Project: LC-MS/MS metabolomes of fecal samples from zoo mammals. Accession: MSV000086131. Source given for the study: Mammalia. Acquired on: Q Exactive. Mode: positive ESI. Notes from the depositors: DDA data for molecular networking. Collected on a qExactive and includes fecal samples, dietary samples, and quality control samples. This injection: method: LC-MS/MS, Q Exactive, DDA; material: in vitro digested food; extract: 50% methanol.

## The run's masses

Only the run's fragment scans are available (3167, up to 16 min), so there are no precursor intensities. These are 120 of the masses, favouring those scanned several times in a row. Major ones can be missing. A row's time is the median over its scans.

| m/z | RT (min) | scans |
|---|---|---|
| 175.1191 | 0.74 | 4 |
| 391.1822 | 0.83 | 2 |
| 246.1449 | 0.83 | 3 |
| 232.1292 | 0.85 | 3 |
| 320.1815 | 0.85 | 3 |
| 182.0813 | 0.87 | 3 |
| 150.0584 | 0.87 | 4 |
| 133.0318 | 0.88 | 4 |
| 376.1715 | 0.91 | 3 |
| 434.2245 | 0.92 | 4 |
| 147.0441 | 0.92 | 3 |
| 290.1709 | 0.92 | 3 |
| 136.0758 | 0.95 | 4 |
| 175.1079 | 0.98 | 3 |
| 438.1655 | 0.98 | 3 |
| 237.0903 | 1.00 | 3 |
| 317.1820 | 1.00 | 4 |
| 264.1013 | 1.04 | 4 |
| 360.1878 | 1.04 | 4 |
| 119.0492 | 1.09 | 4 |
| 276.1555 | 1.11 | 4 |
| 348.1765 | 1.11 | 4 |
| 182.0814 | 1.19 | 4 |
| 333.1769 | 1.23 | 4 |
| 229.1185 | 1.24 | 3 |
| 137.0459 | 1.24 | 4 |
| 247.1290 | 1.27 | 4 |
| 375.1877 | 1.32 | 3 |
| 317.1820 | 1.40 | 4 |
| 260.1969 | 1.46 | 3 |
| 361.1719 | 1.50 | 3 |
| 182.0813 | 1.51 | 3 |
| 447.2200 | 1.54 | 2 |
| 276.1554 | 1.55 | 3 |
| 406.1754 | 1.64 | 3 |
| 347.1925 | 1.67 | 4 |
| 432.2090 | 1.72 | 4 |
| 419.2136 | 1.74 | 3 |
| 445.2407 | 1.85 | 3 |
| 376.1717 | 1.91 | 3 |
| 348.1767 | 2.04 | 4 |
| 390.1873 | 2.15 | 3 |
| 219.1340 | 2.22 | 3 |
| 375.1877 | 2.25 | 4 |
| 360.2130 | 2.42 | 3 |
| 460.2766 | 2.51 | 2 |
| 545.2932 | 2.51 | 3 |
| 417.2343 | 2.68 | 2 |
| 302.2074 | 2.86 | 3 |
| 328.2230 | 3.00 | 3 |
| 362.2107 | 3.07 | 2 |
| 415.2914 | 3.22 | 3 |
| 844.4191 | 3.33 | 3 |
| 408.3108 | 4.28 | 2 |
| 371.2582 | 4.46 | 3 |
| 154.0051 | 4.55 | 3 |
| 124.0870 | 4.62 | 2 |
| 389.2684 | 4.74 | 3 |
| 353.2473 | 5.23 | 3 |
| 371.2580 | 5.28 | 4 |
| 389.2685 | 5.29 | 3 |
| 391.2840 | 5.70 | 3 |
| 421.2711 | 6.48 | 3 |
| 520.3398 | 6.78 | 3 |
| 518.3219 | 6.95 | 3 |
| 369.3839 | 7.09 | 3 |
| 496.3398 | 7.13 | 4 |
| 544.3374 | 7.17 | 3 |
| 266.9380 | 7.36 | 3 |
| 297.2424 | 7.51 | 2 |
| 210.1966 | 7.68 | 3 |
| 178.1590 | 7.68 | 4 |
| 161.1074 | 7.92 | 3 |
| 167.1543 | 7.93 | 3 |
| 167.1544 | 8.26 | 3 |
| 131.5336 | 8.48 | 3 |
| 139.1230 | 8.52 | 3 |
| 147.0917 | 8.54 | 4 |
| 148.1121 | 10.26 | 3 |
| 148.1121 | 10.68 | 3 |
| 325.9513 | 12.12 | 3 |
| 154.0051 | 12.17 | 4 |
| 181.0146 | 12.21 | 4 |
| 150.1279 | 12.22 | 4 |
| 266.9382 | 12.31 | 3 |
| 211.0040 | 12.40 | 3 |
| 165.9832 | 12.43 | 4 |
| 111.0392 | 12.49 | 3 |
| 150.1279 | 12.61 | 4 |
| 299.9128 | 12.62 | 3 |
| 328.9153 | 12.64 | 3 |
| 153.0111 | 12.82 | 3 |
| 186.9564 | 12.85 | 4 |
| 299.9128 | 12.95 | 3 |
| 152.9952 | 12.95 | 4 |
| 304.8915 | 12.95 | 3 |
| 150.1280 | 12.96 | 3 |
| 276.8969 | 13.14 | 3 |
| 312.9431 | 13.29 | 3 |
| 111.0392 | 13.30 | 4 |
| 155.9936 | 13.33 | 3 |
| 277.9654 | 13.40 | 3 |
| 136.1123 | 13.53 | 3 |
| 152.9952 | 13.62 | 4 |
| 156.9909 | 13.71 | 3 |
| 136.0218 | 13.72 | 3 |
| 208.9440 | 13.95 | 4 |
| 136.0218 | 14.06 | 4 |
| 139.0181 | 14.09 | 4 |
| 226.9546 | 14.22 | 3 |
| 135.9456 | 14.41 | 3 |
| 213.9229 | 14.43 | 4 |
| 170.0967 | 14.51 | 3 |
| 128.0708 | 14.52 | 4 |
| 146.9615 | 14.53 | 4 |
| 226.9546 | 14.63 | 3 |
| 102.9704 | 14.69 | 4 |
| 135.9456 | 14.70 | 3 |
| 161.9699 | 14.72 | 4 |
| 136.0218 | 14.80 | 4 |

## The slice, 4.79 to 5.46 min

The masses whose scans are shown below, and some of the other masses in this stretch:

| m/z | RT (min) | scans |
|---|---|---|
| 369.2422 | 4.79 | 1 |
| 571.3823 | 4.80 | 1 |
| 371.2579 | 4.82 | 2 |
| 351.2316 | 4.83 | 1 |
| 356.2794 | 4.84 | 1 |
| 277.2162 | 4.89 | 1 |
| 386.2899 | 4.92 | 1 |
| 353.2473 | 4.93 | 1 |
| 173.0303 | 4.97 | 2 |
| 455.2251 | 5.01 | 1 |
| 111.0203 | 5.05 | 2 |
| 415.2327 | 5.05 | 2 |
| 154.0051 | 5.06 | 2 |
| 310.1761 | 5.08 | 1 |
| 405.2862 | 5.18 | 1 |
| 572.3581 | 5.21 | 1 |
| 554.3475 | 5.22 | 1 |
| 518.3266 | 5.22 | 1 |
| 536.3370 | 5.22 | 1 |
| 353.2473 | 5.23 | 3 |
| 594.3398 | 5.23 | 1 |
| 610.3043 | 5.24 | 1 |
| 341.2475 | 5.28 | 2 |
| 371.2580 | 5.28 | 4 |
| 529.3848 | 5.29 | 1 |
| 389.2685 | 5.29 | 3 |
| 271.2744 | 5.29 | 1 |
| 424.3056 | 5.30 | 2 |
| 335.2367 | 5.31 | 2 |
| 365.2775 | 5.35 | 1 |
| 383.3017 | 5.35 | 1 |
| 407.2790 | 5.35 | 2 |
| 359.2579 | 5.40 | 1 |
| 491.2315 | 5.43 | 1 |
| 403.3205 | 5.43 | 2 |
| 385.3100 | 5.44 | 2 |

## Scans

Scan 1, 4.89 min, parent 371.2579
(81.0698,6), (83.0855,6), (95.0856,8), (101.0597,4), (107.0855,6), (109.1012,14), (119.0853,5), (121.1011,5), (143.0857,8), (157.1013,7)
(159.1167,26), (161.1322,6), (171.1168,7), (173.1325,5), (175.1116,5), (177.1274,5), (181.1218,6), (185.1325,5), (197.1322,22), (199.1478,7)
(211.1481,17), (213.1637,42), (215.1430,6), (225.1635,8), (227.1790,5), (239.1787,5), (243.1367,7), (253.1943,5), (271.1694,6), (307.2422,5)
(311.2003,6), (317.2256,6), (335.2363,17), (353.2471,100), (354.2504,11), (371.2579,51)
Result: The ion is C24H35O3+. Estimated probability 1.00. Likely class: Steroids and steroid derivatives.
Peaks:
371.2579 = C24H35O3+ (precursor)
353.2471 = C24H33O2+ (H2O lost)
335.2363 = C24H31O+ (2 H2O lost)
317.2256 = C24H29+ (3 H2O lost)
311.2003 = C21H27O2+ (C3H8O lost)
307.2422 = C23H31+ (CH2O2 + H2O lost)
271.1694 = C18H23O2+
253.1943 = C19H25+
239.1787 = C18H23+
227.1790 = C17H23+
225.1635 = C17H21+
215.1430 = C15H19O+
213.1637 = C16H21+
211.1481 = C16H19+
199.1478 = C15H19+
197.1322 = C15H17+
185.1325 = C14H17+
181.1218 = C11H17O2+
177.1274 = C12H17O+
175.1116 = C12H15O+
173.1325 = C13H17+
171.1168 = C13H15+
161.1322 = C12H17+
159.1167 = C12H15+
157.1013 = C12H13+
143.0857 = C11H11+
121.1011 = C9H13+
119.0853 = C9H11+
109.1012 = C8H13+
107.0855 = C8H11+
101.0597 = C5H9O2+
95.0856 = C7H11+
83.0855 = C6H11+
81.0698 = C6H9+

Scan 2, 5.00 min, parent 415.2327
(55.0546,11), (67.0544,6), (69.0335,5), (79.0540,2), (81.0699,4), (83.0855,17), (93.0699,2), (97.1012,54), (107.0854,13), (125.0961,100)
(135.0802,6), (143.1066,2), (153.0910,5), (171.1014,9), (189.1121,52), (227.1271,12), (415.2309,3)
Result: The ion is C21H35O8+. Estimated probability 0.94.
Peaks:
415.2309 = C21H35O8+ (precursor)
227.1271 = C12H19O4+
189.1121 = C9H17O4+
171.1014 = C9H15O3+
153.0910 = C9H13O2+
135.0802 = C9H11O+
125.0961 = C8H13O+
107.0854 = C8H11+
97.1012 = C7H13+
83.0855 = C6H11+
81.0699 = C6H9+
69.0335 = C4H5O+
67.0544 = C5H7+
55.0546 = C4H7+

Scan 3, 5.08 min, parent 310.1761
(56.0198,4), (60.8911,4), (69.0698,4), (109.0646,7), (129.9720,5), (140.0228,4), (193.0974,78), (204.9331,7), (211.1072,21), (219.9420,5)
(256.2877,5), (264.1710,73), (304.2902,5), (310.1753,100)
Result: Ion C15H24N3O4+, likely [M+H]+ of C15H23N3O4; structure open. Estimated probability 0.90.
Peaks:
310.1753 = C15H24N3O4+ (precursor)
264.1710 = C14H22N3O2+ (CH2O2 lost)
211.1072 = C10H15N2O3+ (C5H9NO lost)
193.0974 = C10H13N2O2+
109.0646 = C7H9O+
69.0698 = C5H9+

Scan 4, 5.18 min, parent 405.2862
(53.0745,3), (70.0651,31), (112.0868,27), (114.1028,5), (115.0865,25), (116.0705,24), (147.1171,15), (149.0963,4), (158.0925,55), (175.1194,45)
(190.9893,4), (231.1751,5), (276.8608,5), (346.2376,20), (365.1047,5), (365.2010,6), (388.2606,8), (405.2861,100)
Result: Ion C22H37N4O3+, likely [M+H]+ of C22H36N4O3; structure open. Estimated probability 0.79.
Peaks:
405.2861 = C22H37N4O3+ (precursor)
388.2606 = C22H34N3O3+ (NH3 lost)
346.2376 = C21H32NO3+ (CH5N3 lost)
231.1751 = C16H23O+
175.1194 = C6H15N4O2+
158.0925 = C6H12N3O2+
149.0963 = C10H13O+
147.1171 = C11H15+
116.0705 = C5H10NO2+
115.0865 = C5H11N2O+
114.1028 = C5H12N3+
112.0868 = C5H10N3+
70.0651 = C4H8N+

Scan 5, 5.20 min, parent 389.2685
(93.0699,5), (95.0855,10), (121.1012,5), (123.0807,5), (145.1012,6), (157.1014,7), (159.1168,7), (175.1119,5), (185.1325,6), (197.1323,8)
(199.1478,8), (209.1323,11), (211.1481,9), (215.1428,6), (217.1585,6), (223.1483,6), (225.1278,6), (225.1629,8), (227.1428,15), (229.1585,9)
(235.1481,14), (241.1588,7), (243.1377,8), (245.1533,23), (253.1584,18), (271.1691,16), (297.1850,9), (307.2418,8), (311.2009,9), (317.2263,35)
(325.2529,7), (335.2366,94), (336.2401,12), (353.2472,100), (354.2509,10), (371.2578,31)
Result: The ion is C24H37O4+. Estimated probability 1.00.
Peaks:
371.2578 = C24H35O3+ (H2O lost)
353.2472 = C24H33O2+ (2 H2O lost)
335.2366 = C24H31O+ (3 H2O lost)
325.2529 = C23H33O+ (CH2O2 + H2O lost)
317.2263 = C24H29+
311.2009 = C21H27O2+
307.2418 = C23H31+
271.1691 = C18H23O2+
245.1533 = C16H21O2+
243.1377 = C16H19O2+
241.1588 = C17H21O+
229.1585 = C16H21O+
227.1428 = C16H19O+
225.1629 = C17H21+
217.1585 = C15H21O+
215.1428 = C15H19O+
211.1481 = C16H19+
209.1323 = C16H17+
199.1478 = C15H19+
197.1323 = C15H17+
185.1325 = C14H17+
175.1119 = C12H15O+
159.1168 = C12H15+
157.1014 = C12H13+
145.1012 = C11H13+
123.0807 = C8H11O+
121.1012 = C9H13+
95.0855 = C7H11+
93.0699 = C7H9+

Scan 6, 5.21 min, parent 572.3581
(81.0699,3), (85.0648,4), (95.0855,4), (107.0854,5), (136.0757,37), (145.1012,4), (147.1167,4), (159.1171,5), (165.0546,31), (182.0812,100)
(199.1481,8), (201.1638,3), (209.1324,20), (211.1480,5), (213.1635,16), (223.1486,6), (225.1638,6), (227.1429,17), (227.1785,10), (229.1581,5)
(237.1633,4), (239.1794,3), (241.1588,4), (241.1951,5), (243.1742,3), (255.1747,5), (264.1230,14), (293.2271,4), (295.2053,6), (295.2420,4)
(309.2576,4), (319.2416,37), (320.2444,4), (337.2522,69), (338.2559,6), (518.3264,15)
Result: Putatively Tyr-CA (C33H49NO7, [M+H]+): CC(CCC(=O)NC(Cc1ccc(O)cc1)C(=O)O)C1CCC2C3C(O)CC4CC(O)CCC4(C)C3CC(O)C12C.
Peaks:
518.3264 = C33H44NO4+ (3 H2O lost)
337.2522 = C24H33O+
319.2416 = C24H31+
309.2576 = C23H33+
295.2420 = C22H31+
295.2053 = C21H27O+
293.2271 = C22H29+
264.1230 = C14H18NO4+
255.1747 = C18H23O+
243.1742 = C17H23O+
241.1951 = C18H25+
241.1588 = C17H21O+
239.1794 = C18H23+
237.1633 = C18H21+
229.1581 = C16H21O+
227.1785 = C17H23+
227.1429 = C16H19O+
225.1638 = C17H21+
223.1486 = C17H19+
213.1635 = C16H21+
211.1480 = C16H19+
209.1324 = C16H17+
201.1638 = C15H21+
199.1481 = C15H19+
182.0812 = C9H12NO3+
165.0546 = C9H9O3+
159.1171 = C12H15+
147.1167 = C11H15+
145.1012 = C11H13+
136.0757 = C8H10NO+ tyrosine immonium
107.0854 = C8H11+

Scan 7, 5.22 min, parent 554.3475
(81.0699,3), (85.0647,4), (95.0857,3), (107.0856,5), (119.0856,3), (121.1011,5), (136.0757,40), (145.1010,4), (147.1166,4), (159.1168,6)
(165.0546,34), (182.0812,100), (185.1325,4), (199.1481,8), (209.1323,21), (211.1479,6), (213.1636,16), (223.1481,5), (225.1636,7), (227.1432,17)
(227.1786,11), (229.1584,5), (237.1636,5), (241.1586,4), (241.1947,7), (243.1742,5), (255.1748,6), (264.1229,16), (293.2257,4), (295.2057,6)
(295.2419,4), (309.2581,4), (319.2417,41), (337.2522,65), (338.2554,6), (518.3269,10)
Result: Appears at about the same time as scan 6, and the two masses fit one molecule, C33H49NO7, as [M+H]+ there and [M+H-H2O]+ here. Putatively Tyr-CA (C33H49NO7, [M+H-H2O]+): CC(CCC(=O)NC(Cc1ccc(O)cc1)C(=O)O)C1CCC2C3C(O)CC4CC(O)CCC4(C)C3CC(O)C12C Isomers are not excluded.
Peaks:
518.3269 = C33H44NO4+ (2 H2O lost)
337.2522 = C24H33O+
319.2417 = C24H31+
309.2581 = C23H33+
295.2419 = C22H31+
295.2057 = C21H27O+
293.2257 = C22H29+
264.1229 = C14H18NO4+
255.1748 = C18H23O+
243.1742 = C17H23O+
241.1947 = C18H25+
241.1586 = C17H21O+
237.1636 = C18H21+
229.1584 = C16H21O+
227.1786 = C17H23+
227.1432 = C16H19O+
225.1636 = C17H21+
223.1481 = C17H19+
213.1636 = C16H21+
211.1479 = C16H19+
209.1323 = C16H17+
199.1481 = C15H19+
185.1325 = C14H17+
182.0812 = C9H12NO3+
165.0546 = C9H9O3+
159.1168 = C12H15+
147.1166 = C11H15+
145.1010 = C11H13+
136.0757 = C8H10NO+ tyrosine immonium
107.0856 = C8H11+

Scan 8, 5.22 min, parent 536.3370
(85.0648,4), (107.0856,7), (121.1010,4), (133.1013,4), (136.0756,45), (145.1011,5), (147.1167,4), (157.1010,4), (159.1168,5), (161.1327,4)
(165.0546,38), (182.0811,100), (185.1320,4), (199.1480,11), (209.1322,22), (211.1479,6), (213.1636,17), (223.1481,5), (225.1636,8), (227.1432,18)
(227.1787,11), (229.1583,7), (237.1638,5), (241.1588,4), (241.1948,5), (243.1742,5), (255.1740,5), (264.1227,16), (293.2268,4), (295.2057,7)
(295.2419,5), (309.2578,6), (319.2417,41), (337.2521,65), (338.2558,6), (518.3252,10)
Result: Appears at about the same time as scan 6, and the two masses fit one molecule, C33H49NO7, as [M+H]+ there and [M+H-2H2O]+ here. [M+H-2H2O]+ of Tyr-CA (C33H49NO7); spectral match. O=C(CCC(C)C1CCC2C3C(O)CC4CC(O)CCC4(C)C3CC(O)C12C)NC(Cc1ccc(O)cc1)C(=O)O.
Peaks:
518.3252 = C33H44NO4+ (H2O lost)
337.2521 = C24H33O+
319.2417 = C24H31+
295.2419 = C22H31+
295.2057 = C21H27O+
264.1227 = C14H18NO4+
255.1740 = C18H23O+
243.1742 = C17H23O+
241.1948 = C18H25+
241.1588 = C17H21O+
237.1638 = C18H21+
229.1583 = C16H21O+
227.1787 = C17H23+
227.1432 = C16H19O+
225.1636 = C17H21+
223.1481 = C17H19+
213.1636 = C16H21+
211.1479 = C16H19+
209.1322 = C16H17+
199.1480 = C15H19+
185.1320 = C14H17+
182.0811 = C9H12NO3+
165.0546 = C9H9O3+
161.1327 = C12H17+
159.1168 = C12H15+
157.1010 = C12H13+
147.1167 = C11H15+
145.1011 = C11H13+
136.0756 = C8H10NO+ tyrosine immonium
133.1013 = C10H13+
107.0856 = C8H11+

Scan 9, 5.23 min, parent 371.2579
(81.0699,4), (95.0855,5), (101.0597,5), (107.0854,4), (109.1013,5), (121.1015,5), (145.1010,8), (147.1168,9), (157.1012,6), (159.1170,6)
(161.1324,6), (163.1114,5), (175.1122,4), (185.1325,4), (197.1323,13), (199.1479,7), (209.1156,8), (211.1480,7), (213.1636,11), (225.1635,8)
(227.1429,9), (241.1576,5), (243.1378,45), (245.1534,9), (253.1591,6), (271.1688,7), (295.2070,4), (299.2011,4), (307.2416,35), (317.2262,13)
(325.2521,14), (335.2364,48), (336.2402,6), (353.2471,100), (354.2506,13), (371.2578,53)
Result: The ion is C24H35O3+. Estimated probability 1.00.
Peaks:
371.2578 = C24H35O3+ (precursor)
353.2471 = C24H33O2+ (H2O lost)
335.2364 = C24H31O+ (2 H2O lost)
325.2521 = C23H33O+ (CH2O2 lost)
317.2262 = C24H29+ (3 H2O lost)
307.2416 = C23H31+ (CH2O2 + H2O lost)
299.2011 = C20H27O2+ (C4H8O lost)
271.1688 = C18H23O2+
253.1591 = C18H21O+
245.1534 = C16H21O2+
243.1378 = C16H19O2+
227.1429 = C16H19O+
225.1635 = C17H21+
213.1636 = C16H21+
211.1480 = C16H19+
199.1479 = C15H19+
197.1323 = C15H17+
163.1114 = C11H15O+
161.1324 = C12H17+
159.1170 = C12H15+
157.1012 = C12H13+
147.1168 = C11H15+
145.1010 = C11H13+
121.1015 = C9H13+
109.1013 = C8H13+
107.0854 = C8H11+
101.0597 = C5H9O2+
95.0855 = C7H11+

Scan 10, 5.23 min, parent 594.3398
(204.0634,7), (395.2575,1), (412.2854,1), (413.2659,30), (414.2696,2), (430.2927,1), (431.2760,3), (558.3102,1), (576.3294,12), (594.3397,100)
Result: Appears at about the same time as scan 6, and the two masses fit one molecule, C33H49NO7, as [M+H]+ there and [M+Na]+ here. [M+Na]+, C33H49NO7, CC(CCC(=O)NC(Cc1ccc(O)cc1)C(=O)O)C1CCC2C3C(O)CC4CC(O)CCC4(C)C3CC(O)C12C, Tyr-CA [level 2].
Peaks:
594.3397 = C33H49NNaO7+ (precursor)
576.3294 = C33H47NNaO6+ (H2O lost)
431.2760 = C24H40NaO5+
413.2659 = C24H38NaO4+
412.2854 = C26H38NO3+
395.2575 = C26H35O3+
204.0634 = C9H11NNaO3+

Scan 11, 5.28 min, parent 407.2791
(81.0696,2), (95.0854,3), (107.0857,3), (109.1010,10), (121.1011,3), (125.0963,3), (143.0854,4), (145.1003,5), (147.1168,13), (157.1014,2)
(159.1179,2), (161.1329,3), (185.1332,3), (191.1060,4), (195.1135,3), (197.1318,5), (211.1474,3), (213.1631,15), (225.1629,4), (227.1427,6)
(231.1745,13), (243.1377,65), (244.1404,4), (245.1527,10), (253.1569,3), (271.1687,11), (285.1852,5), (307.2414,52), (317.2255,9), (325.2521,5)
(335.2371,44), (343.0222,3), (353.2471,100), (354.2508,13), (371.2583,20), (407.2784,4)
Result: [M+H]+, C24H38O5, CC(CCC(=O)O)C1CCC2C3C(O)CC4CC(O)CCC4(C)C3CC(=O)C12C, 3-alpha-7-beta-12-keto [level 2] Isomers are not excluded.
Peaks:
407.2784 = C24H39O5+ (precursor)
371.2583 = C24H35O3+ (2 H2O lost)
353.2471 = C24H33O2+ (3 H2O lost)
335.2371 = C24H31O+
325.2521 = C23H33O+
317.2255 = C24H29+
307.2414 = C23H31+
245.1527 = C16H21O2+
231.1745 = C16H23O+
213.1631 = C16H21+
211.1474 = C16H19+
197.1318 = C15H17+
191.1060 = C12H15O2+
185.1332 = C14H17+
161.1329 = C12H17+
157.1014 = C12H13+
147.1168 = C11H15+
145.1003 = C11H13+
143.0854 = C11H11+
121.1011 = C9H13+
109.1010 = C8H13+
107.0857 = C8H11+
95.0854 = C7H11+
81.0696 = C6H9+

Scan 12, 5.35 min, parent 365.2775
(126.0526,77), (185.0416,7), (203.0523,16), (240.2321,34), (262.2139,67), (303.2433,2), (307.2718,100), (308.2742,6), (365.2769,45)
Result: Lauramidopropyl betaine, CCCCCCCCCCCC(=O)NCCC[N+](C)(C)CC(=O)[O-] or a close isomer (C19H38N2O3, [M+Na]+). Estimated probability 0.94. Likely class: Carboxylic acids and derivatives.
Peaks:
365.2769 = C19H38N2NaO3+ (precursor)
307.2718 = C17H36N2NaO+ (C2H2O2 lost)
262.2139 = C15H29NNaO+
240.2321 = C15H30NO+
126.0526 = C4H9NNaO2+

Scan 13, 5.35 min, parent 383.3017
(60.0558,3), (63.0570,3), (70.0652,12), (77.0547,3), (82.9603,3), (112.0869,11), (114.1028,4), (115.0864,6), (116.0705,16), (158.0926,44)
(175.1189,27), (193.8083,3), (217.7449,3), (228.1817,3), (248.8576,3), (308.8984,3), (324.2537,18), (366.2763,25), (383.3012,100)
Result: Ion C20H39N4O3+, likely [M+H]+ of C20H38N4O3; structure open. Estimated probability 0.98.
Peaks:
383.3012 = C20H39N4O3+ (precursor)
324.2537 = C19H34NO3+ (CH5N3 lost)
175.1189 = C6H15N4O2+
158.0926 = C6H12N3O2+
116.0705 = C5H10NO2+
115.0864 = C5H11N2O+
114.1028 = C5H12N3+
112.0869 = C5H10N3+
70.0652 = C4H8N+

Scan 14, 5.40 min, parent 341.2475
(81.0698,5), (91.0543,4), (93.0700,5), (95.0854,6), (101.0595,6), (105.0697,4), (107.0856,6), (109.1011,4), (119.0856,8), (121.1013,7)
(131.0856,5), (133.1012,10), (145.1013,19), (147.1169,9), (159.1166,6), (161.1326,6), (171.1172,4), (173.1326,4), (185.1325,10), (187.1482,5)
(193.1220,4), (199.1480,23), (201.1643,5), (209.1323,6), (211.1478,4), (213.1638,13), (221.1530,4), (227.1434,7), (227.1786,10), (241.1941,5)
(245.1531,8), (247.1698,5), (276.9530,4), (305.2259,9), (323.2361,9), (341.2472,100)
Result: The ion is C23H33O2+. Estimated probability 0.99.
Peaks:
341.2472 = C23H33O2+ (precursor)
323.2361 = C23H31O+ (H2O lost)
305.2259 = C23H29+ (2 H2O lost)
247.1698 = C16H23O2+ (C7H10 lost)
245.1531 = C16H21O2+ (C7H12 lost)
241.1941 = C18H25+
227.1786 = C17H23+
227.1434 = C16H19O+
221.1530 = C14H21O2+
213.1638 = C16H21+
211.1478 = C16H19+
209.1323 = C16H17+
201.1643 = C15H21+
199.1480 = C15H19+
193.1220 = C12H17O2+
187.1482 = C14H19+
185.1325 = C14H17+
173.1326 = C13H17+
171.1172 = C13H15+
161.1326 = C12H17+
159.1166 = C12H15+
147.1169 = C11H15+
145.1013 = C11H13+
133.1012 = C10H13+
131.0856 = C10H11+
121.1013 = C9H13+
119.0856 = C9H11+
109.1011 = C8H13+
107.0856 = C8H11+
105.0697 = C8H9+
101.0595 = C5H9O2+
95.0854 = C7H11+
93.0700 = C7H9+
91.0543 = C7H7+
81.0698 = C6H9+

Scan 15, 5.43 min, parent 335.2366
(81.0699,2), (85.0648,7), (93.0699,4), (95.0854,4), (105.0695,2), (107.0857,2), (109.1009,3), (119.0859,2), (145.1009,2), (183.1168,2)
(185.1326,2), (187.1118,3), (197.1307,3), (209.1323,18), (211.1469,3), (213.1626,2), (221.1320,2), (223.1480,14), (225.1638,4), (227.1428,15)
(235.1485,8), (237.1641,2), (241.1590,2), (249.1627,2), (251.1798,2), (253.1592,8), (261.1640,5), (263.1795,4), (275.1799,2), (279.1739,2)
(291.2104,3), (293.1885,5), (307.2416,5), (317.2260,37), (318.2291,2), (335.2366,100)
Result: Best ion formula, uncertain: C24H31O+. May be an in-source fragment. Estimated probability 0.85.
Peaks:
335.2366 = C24H31O+ (precursor)
317.2260 = C24H29+ (H2O lost)
307.2416 = C23H31+ (CO lost)
291.2104 = C22H27+ (C2H4O lost)
279.1739 = C20H23O+ (C4H8 lost)
275.1799 = C21H23+ (C3H8O lost)
263.1795 = C20H23+ (C4H8O lost)
261.1640 = C20H21+ (C4H10O lost)
253.1592 = C18H21O+ (C6H10 lost)
251.1798 = C19H23+ (C5H8O lost)
241.1590 = C17H21O+ (C7H10 lost)
237.1641 = C18H21+ (C6H10O lost)
235.1485 = C18H19+
227.1428 = C16H19O+
225.1638 = C17H21+
223.1480 = C17H19+
221.1320 = C17H17+
209.1323 = C16H17+
187.1118 = C13H15O+
185.1326 = C14H17+
183.1168 = C14H15+
145.1009 = C11H13+
119.0859 = C9H11+
109.1009 = C8H13+
107.0857 = C8H11+
105.0695 = C8H9+
95.0854 = C7H11+
93.0699 = C7H9+
85.0648 = C5H9O+
81.0699 = C6H9+

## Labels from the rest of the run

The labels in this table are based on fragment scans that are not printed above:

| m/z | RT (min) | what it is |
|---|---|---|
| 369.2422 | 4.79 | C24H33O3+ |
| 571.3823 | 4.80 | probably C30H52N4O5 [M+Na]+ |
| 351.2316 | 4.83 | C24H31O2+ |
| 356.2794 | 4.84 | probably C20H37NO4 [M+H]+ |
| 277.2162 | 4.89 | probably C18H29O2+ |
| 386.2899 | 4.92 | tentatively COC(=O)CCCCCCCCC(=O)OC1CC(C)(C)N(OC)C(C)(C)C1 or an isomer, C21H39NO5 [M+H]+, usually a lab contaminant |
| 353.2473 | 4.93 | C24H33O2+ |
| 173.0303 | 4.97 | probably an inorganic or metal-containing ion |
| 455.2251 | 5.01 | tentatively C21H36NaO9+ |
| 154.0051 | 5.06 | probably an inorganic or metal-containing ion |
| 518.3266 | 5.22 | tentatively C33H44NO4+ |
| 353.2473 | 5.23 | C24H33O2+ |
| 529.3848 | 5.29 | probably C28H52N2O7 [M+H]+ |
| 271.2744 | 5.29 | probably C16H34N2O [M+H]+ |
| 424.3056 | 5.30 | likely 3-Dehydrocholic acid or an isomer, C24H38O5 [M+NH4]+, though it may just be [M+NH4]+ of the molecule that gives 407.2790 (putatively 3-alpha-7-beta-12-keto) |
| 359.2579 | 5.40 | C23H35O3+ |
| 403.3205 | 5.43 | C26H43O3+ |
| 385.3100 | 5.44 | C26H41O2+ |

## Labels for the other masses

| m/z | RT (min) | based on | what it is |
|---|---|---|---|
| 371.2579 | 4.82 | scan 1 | C24H35O3+ |
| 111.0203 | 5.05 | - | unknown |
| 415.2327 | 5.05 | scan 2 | C21H35O8+ |
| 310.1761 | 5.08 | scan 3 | probably C15H23N3O4 [M+H]+ |
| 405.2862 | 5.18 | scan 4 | probably C22H36N4O3 [M+H]+ |
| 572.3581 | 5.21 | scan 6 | putatively Tyr-CA, C33H49NO7 [M+H]+ |
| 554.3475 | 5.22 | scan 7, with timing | probably [M+H-H2O]+ of the molecule that gives 572.3581 (putatively Tyr-CA) |
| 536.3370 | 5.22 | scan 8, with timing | probably [M+H-2H2O]+ of the molecule that gives 572.3581 (putatively Tyr-CA) |
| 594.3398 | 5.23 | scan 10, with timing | probably [M+Na]+ of the molecule that gives 572.3581 (putatively Tyr-CA) |
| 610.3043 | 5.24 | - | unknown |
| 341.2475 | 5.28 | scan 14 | C23H33O2+ |
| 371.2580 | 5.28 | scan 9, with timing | probably [M+H-2H2O]+ of the molecule that gives 407.2790 (putatively 3-alpha-7-beta-12-keto) |
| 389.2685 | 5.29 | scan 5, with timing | probably [M+H-H2O]+ of the molecule that gives 407.2790 (putatively 3-alpha-7-beta-12-keto) |
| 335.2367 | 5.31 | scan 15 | tentatively C24H31O+ |
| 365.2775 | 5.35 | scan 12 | Lauramidopropyl betaine or an isomer, C19H38N2O3 [M+Na]+, usually a lab contaminant |
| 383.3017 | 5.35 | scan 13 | probably C20H38N4O3 [M+H]+ |
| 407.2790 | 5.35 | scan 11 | putatively 3-alpha-7-beta-12-keto, C24H38O5 [M+H]+ |
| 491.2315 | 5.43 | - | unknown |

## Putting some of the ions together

- At 5.21 min, 4 masses probably come from one molecule, putatively Tyr-CA (C33H49NO7): 572.3581 [M+H]+, 594.3398 [M+Na]+, 554.3475 [M+H-H2O]+ and 536.3370 [M+H-2H2O]+.
- At 5.35 min, 3 masses probably come from one molecule, putatively 3-alpha-7-beta-12-keto (C24H38O5): 407.2790 [M+H]+, 389.2685 [M+H-H2O]+ and 371.2580 [M+H-2H2O]+.